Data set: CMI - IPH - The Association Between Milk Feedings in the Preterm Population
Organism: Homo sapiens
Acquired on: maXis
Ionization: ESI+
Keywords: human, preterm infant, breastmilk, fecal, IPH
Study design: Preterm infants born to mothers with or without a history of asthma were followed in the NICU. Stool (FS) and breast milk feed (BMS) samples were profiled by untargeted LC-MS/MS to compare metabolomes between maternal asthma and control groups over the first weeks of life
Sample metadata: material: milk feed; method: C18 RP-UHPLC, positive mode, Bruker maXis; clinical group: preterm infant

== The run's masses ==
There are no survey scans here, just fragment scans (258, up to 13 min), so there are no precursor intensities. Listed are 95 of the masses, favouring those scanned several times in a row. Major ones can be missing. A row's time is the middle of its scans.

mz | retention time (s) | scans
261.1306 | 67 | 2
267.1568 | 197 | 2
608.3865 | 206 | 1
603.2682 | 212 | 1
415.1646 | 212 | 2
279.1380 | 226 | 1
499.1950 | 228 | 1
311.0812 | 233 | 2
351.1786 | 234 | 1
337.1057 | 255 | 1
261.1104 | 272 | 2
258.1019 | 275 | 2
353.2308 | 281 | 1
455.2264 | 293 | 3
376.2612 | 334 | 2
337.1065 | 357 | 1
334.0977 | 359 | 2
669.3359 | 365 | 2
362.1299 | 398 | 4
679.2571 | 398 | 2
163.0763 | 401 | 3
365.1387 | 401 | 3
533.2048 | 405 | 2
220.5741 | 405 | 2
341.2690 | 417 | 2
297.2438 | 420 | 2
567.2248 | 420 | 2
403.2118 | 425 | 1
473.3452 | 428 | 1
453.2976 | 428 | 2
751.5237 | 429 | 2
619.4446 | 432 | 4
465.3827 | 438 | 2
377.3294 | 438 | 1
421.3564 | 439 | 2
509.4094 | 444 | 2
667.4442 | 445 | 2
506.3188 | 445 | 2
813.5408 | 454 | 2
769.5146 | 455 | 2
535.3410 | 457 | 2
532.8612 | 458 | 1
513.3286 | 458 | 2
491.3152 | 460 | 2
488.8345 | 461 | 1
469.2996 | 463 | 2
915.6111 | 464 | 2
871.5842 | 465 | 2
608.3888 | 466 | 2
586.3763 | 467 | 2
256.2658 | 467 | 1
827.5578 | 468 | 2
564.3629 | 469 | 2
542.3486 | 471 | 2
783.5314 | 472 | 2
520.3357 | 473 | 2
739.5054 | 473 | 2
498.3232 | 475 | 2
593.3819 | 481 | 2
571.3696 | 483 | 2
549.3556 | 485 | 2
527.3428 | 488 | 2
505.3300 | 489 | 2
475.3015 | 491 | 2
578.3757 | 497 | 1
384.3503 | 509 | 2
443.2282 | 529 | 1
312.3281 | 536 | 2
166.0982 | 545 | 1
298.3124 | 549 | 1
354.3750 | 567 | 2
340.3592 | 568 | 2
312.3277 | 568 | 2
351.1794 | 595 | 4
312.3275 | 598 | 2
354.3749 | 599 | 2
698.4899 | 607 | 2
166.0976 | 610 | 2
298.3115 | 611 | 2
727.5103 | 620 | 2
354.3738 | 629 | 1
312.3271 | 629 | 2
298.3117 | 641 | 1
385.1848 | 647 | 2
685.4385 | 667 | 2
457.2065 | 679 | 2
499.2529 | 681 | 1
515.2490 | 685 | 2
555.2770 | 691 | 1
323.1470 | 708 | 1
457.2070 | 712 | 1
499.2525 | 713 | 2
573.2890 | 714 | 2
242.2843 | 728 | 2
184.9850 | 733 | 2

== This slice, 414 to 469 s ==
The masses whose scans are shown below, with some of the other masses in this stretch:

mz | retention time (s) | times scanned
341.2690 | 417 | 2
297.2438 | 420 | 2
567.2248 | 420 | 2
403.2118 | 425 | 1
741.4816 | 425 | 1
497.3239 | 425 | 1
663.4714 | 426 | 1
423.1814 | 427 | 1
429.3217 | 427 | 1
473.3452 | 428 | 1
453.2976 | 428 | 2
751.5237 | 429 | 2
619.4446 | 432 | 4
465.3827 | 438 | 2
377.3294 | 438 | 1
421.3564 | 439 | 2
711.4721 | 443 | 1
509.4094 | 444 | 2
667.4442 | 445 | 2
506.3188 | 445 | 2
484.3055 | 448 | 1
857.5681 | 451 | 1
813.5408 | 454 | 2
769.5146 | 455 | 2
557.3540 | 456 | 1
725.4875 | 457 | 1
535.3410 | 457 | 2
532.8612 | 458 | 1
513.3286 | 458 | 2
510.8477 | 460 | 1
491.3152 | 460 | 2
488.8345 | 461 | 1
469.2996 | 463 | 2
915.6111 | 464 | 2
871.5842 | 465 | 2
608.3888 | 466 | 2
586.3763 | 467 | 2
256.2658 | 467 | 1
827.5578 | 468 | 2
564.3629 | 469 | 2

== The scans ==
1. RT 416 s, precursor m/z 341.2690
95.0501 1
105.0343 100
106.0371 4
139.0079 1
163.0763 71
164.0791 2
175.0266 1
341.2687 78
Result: Formula candidates: C20H37O4+ 0.81. Top candidate: [M+H]+ of C20H36O4. Under C20H37O4+: assigned ions: 163.0763 C10H11O2+, 105.0343 C7H5O+.

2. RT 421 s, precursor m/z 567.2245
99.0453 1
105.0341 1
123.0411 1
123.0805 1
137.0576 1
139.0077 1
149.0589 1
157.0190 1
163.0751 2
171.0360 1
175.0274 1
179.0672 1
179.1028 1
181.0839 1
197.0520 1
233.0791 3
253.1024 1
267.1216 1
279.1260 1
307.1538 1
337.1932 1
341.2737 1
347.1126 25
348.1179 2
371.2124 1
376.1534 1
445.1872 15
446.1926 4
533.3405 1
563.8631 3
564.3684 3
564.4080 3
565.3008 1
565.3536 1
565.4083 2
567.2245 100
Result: Tentative composition C29H36NaO10+. A better scan would help confirm this. Estimated probability 0.87.
Fragment ions:
  137.0576 = C6H10NaO2+
  163.0751 = C10H11O2+
  233.0791 = C11H14NaO4+
  347.1126 = C18H19O7+
  445.1872 = C24H29O8+
  567.2245 = C29H36NaO10+ (precursor)

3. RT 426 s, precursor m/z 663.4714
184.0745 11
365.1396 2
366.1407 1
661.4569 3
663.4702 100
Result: Tentatively the lipid PC 26:2 (C34H64NO8P, [M+NH4]+). Estimated probability 0.53.

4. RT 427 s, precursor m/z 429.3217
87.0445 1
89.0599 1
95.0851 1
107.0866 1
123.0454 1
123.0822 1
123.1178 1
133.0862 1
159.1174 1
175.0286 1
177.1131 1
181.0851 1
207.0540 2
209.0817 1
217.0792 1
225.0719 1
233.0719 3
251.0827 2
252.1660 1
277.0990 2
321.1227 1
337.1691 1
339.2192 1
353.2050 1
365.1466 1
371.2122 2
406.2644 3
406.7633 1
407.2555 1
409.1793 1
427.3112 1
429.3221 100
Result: Small ions: 159.1174 C12H15+, 123.1178 C9H15+, 107.0866 C8H11+, 95.0851 C7H11+, 89.0599 C4H9O2+, 87.0445 C4H7O2+.

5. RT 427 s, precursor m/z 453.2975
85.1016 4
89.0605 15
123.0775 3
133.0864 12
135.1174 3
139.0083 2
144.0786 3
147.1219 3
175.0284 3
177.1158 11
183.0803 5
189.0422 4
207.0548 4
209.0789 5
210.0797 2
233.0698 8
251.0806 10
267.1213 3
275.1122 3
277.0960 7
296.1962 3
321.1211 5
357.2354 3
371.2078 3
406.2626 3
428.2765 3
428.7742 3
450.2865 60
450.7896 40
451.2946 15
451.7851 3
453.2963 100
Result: Small ions: 133.0864 C6H13O3+, 89.0605 C4H9O2+, 85.1016 C6H13+.

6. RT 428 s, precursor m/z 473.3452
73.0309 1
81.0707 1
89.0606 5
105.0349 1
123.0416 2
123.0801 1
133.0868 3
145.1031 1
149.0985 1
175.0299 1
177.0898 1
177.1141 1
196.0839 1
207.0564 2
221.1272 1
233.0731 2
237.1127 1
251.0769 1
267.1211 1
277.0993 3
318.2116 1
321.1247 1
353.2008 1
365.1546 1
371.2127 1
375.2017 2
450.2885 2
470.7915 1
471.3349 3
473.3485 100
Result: Tentative composition C24H50NaO7+. Another ion of the same compound would help confirm this.

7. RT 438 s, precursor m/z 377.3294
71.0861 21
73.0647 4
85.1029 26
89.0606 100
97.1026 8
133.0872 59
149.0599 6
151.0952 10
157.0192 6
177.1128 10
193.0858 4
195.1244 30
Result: Small ions: 89.0606 C4H9O2+, 71.0861 C5H11+.

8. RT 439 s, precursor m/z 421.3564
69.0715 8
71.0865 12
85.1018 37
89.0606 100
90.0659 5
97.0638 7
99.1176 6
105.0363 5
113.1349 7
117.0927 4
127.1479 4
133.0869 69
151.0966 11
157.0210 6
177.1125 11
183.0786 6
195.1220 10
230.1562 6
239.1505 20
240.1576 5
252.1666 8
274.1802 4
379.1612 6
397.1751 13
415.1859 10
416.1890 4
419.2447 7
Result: Small ions: 133.0869 C6H13O3+, 99.1176 C7H15+, 89.0606 C4H9O2+, 85.1018 C6H13+, 71.0865 C5H11+.

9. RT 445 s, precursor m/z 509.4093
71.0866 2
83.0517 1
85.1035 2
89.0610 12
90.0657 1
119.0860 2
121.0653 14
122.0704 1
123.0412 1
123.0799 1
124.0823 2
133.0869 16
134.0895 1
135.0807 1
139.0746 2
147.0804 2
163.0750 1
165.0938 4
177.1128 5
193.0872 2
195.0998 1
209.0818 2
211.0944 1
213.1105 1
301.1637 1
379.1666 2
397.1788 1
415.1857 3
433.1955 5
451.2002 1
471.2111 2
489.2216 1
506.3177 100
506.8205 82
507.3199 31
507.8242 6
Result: Small ions: 133.0869 C6H13O3+, 121.0653 C8H9O+.

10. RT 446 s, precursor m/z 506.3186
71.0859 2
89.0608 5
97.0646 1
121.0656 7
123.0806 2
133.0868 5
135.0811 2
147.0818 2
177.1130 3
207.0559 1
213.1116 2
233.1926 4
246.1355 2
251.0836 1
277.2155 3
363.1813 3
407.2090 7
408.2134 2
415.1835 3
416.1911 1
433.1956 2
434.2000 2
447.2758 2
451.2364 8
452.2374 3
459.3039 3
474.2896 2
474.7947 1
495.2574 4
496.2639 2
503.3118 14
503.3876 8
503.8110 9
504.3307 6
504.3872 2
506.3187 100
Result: Small ions: 135.0811 C9H11O+, 133.0868 C6H13O3+, 121.0656 C8H9O+, 89.0608 C4H9O2+, 71.0859 C5H11+.

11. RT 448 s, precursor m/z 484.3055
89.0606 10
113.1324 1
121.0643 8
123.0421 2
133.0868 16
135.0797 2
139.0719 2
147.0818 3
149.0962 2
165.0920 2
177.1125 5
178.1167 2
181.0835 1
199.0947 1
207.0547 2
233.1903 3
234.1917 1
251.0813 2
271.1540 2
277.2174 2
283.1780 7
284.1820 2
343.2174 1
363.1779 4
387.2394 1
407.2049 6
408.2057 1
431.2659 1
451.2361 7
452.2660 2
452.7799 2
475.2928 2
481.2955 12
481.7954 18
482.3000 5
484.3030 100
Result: Small ions: 165.0920 C10H13O2+, 133.0868 C6H13O3+, 113.1324 C8H17+, 89.0606 C4H9O2+.

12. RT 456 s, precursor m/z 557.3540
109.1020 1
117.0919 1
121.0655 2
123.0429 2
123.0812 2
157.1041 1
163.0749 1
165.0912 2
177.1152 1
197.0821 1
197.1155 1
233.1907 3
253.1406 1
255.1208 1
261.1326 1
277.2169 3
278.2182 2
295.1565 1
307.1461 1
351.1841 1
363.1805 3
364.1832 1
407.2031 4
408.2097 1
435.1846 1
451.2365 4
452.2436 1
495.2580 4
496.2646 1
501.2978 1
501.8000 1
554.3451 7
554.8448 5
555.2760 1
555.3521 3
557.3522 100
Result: Small ions: 123.0812 C8H11O+, 121.0655 C8H9O+, 117.0919 C6H13O2+, 109.1020 C8H13+.

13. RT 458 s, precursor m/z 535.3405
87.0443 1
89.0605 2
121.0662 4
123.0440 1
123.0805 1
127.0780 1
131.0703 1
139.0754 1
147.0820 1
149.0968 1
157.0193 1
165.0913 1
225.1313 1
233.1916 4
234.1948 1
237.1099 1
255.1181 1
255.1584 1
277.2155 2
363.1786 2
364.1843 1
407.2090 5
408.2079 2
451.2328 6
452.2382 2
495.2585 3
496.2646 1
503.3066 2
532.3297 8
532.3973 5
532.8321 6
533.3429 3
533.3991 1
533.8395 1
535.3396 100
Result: Small ions: 149.0968 C10H13O+, 89.0605 C4H9O2+, 87.0443 C4H7O2+.

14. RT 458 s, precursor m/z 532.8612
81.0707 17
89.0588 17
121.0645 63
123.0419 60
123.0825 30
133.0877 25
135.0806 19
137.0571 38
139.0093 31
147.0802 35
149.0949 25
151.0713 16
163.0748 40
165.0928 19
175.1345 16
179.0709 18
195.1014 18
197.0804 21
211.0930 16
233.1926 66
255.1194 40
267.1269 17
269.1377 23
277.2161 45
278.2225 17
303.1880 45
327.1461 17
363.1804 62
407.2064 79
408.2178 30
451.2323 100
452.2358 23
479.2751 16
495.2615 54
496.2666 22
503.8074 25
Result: Small ions: 89.0588 C4H9O2+, 81.0707 C6H9+.

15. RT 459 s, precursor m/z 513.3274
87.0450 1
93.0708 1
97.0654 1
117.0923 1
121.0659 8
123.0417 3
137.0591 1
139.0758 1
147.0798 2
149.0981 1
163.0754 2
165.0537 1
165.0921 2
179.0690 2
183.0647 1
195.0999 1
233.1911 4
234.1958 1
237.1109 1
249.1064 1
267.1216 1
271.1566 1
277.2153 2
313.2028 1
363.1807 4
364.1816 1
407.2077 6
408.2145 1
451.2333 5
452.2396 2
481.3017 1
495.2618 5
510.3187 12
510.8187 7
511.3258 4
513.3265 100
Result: Small ions: 97.0654 C6H9O+, 93.0708 C7H9+, 87.0450 C4H7O2+.

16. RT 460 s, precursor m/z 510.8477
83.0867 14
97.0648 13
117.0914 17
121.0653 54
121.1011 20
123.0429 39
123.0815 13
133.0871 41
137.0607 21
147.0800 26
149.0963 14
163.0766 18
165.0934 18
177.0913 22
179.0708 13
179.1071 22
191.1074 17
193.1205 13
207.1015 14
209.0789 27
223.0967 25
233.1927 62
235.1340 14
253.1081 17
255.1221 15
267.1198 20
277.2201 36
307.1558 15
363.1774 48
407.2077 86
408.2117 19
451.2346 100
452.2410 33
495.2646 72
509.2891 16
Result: Small ions: 137.0607 C8H9O2+, 121.1011 C9H13+, 121.0653 C8H9O+, 117.0914 C6H13O2+.

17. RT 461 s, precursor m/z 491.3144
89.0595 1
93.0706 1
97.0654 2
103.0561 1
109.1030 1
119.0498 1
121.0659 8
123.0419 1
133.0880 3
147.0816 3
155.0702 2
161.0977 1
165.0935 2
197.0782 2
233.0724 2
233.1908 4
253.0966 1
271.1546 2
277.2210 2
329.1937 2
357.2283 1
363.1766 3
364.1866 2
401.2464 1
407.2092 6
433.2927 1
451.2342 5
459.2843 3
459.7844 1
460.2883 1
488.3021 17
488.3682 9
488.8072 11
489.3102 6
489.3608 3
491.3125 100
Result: Small ions: 97.0654 C6H9O+, 93.0706 C7H9+, 89.0595 C4H9O2+.

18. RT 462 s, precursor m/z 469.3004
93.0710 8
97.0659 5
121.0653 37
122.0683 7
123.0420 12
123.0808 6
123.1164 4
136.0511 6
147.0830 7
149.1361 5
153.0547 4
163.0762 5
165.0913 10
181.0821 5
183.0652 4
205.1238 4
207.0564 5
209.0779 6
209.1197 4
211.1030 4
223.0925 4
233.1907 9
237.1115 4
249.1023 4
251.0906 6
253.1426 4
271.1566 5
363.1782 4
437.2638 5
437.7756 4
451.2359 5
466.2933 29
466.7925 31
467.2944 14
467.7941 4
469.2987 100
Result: Small ions: 123.1164 C9H15+, 123.0808 C8H11O+, 121.0653 C8H9O+, 97.0659 C6H9O+.

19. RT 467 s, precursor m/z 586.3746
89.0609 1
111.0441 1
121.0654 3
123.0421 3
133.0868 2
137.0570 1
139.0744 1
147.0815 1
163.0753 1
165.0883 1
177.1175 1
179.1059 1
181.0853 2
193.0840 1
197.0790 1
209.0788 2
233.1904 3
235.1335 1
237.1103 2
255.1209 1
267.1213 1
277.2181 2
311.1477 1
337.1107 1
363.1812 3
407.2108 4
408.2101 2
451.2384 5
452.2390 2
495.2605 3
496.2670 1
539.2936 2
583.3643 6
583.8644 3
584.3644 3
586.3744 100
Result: Tentative composition C34H52NO7+. The call may need more than this one scan.

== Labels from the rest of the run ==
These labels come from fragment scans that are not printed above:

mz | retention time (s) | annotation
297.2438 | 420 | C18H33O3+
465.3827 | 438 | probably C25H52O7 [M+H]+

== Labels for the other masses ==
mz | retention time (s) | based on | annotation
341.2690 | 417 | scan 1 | no label
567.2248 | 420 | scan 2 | tentatively C29H36NaO10+
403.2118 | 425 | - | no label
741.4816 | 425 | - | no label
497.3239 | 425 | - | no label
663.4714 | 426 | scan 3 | tentatively PC 26:2, C34H64NO8P [M+NH4]+
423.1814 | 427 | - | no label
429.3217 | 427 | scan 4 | no label
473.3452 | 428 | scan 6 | tentatively C24H50NaO7+
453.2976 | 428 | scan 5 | no label
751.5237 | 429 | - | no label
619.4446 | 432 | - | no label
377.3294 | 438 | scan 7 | no label
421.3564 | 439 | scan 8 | no label
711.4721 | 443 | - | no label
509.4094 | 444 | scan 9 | no label
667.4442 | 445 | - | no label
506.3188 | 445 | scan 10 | no label
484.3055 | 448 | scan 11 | no label
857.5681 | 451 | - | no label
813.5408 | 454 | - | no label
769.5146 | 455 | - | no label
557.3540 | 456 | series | probably a PEG-type polymer or detergent, in a series 44.026 Da apart in neutral mass
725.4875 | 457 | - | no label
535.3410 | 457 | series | probably a PEG-type polymer or detergent, in a series 44.026 Da apart in neutral mass
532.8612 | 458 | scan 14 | no label
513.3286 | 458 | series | probably a PEG-type polymer or detergent, in a series 44.026 Da apart in neutral mass
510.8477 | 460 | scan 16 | no label
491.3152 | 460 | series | probably a PEG-type polymer or detergent, in a series 44.026 Da apart in neutral mass
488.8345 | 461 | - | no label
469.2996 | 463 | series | probably a PEG-type polymer or detergent, in a series 44.026 Da apart in neutral mass
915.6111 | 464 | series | probably a PEG-type polymer or detergent, in a series 44.026 Da apart in neutral mass
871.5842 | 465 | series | probably a PEG-type polymer or detergent, in a series 44.026 Da apart in neutral mass
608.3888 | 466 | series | probably a PEG-type polymer or detergent, in a series 44.026 Da apart in neutral mass
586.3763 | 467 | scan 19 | tentatively C34H52NO7+, in a PEG-type series, so probably a contaminant
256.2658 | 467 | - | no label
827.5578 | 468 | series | probably a PEG-type polymer or detergent, in a series 44.026 Da apart in neutral mass
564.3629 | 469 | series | probably a PEG-type polymer or detergent, in a series 44.026 Da apart in neutral mass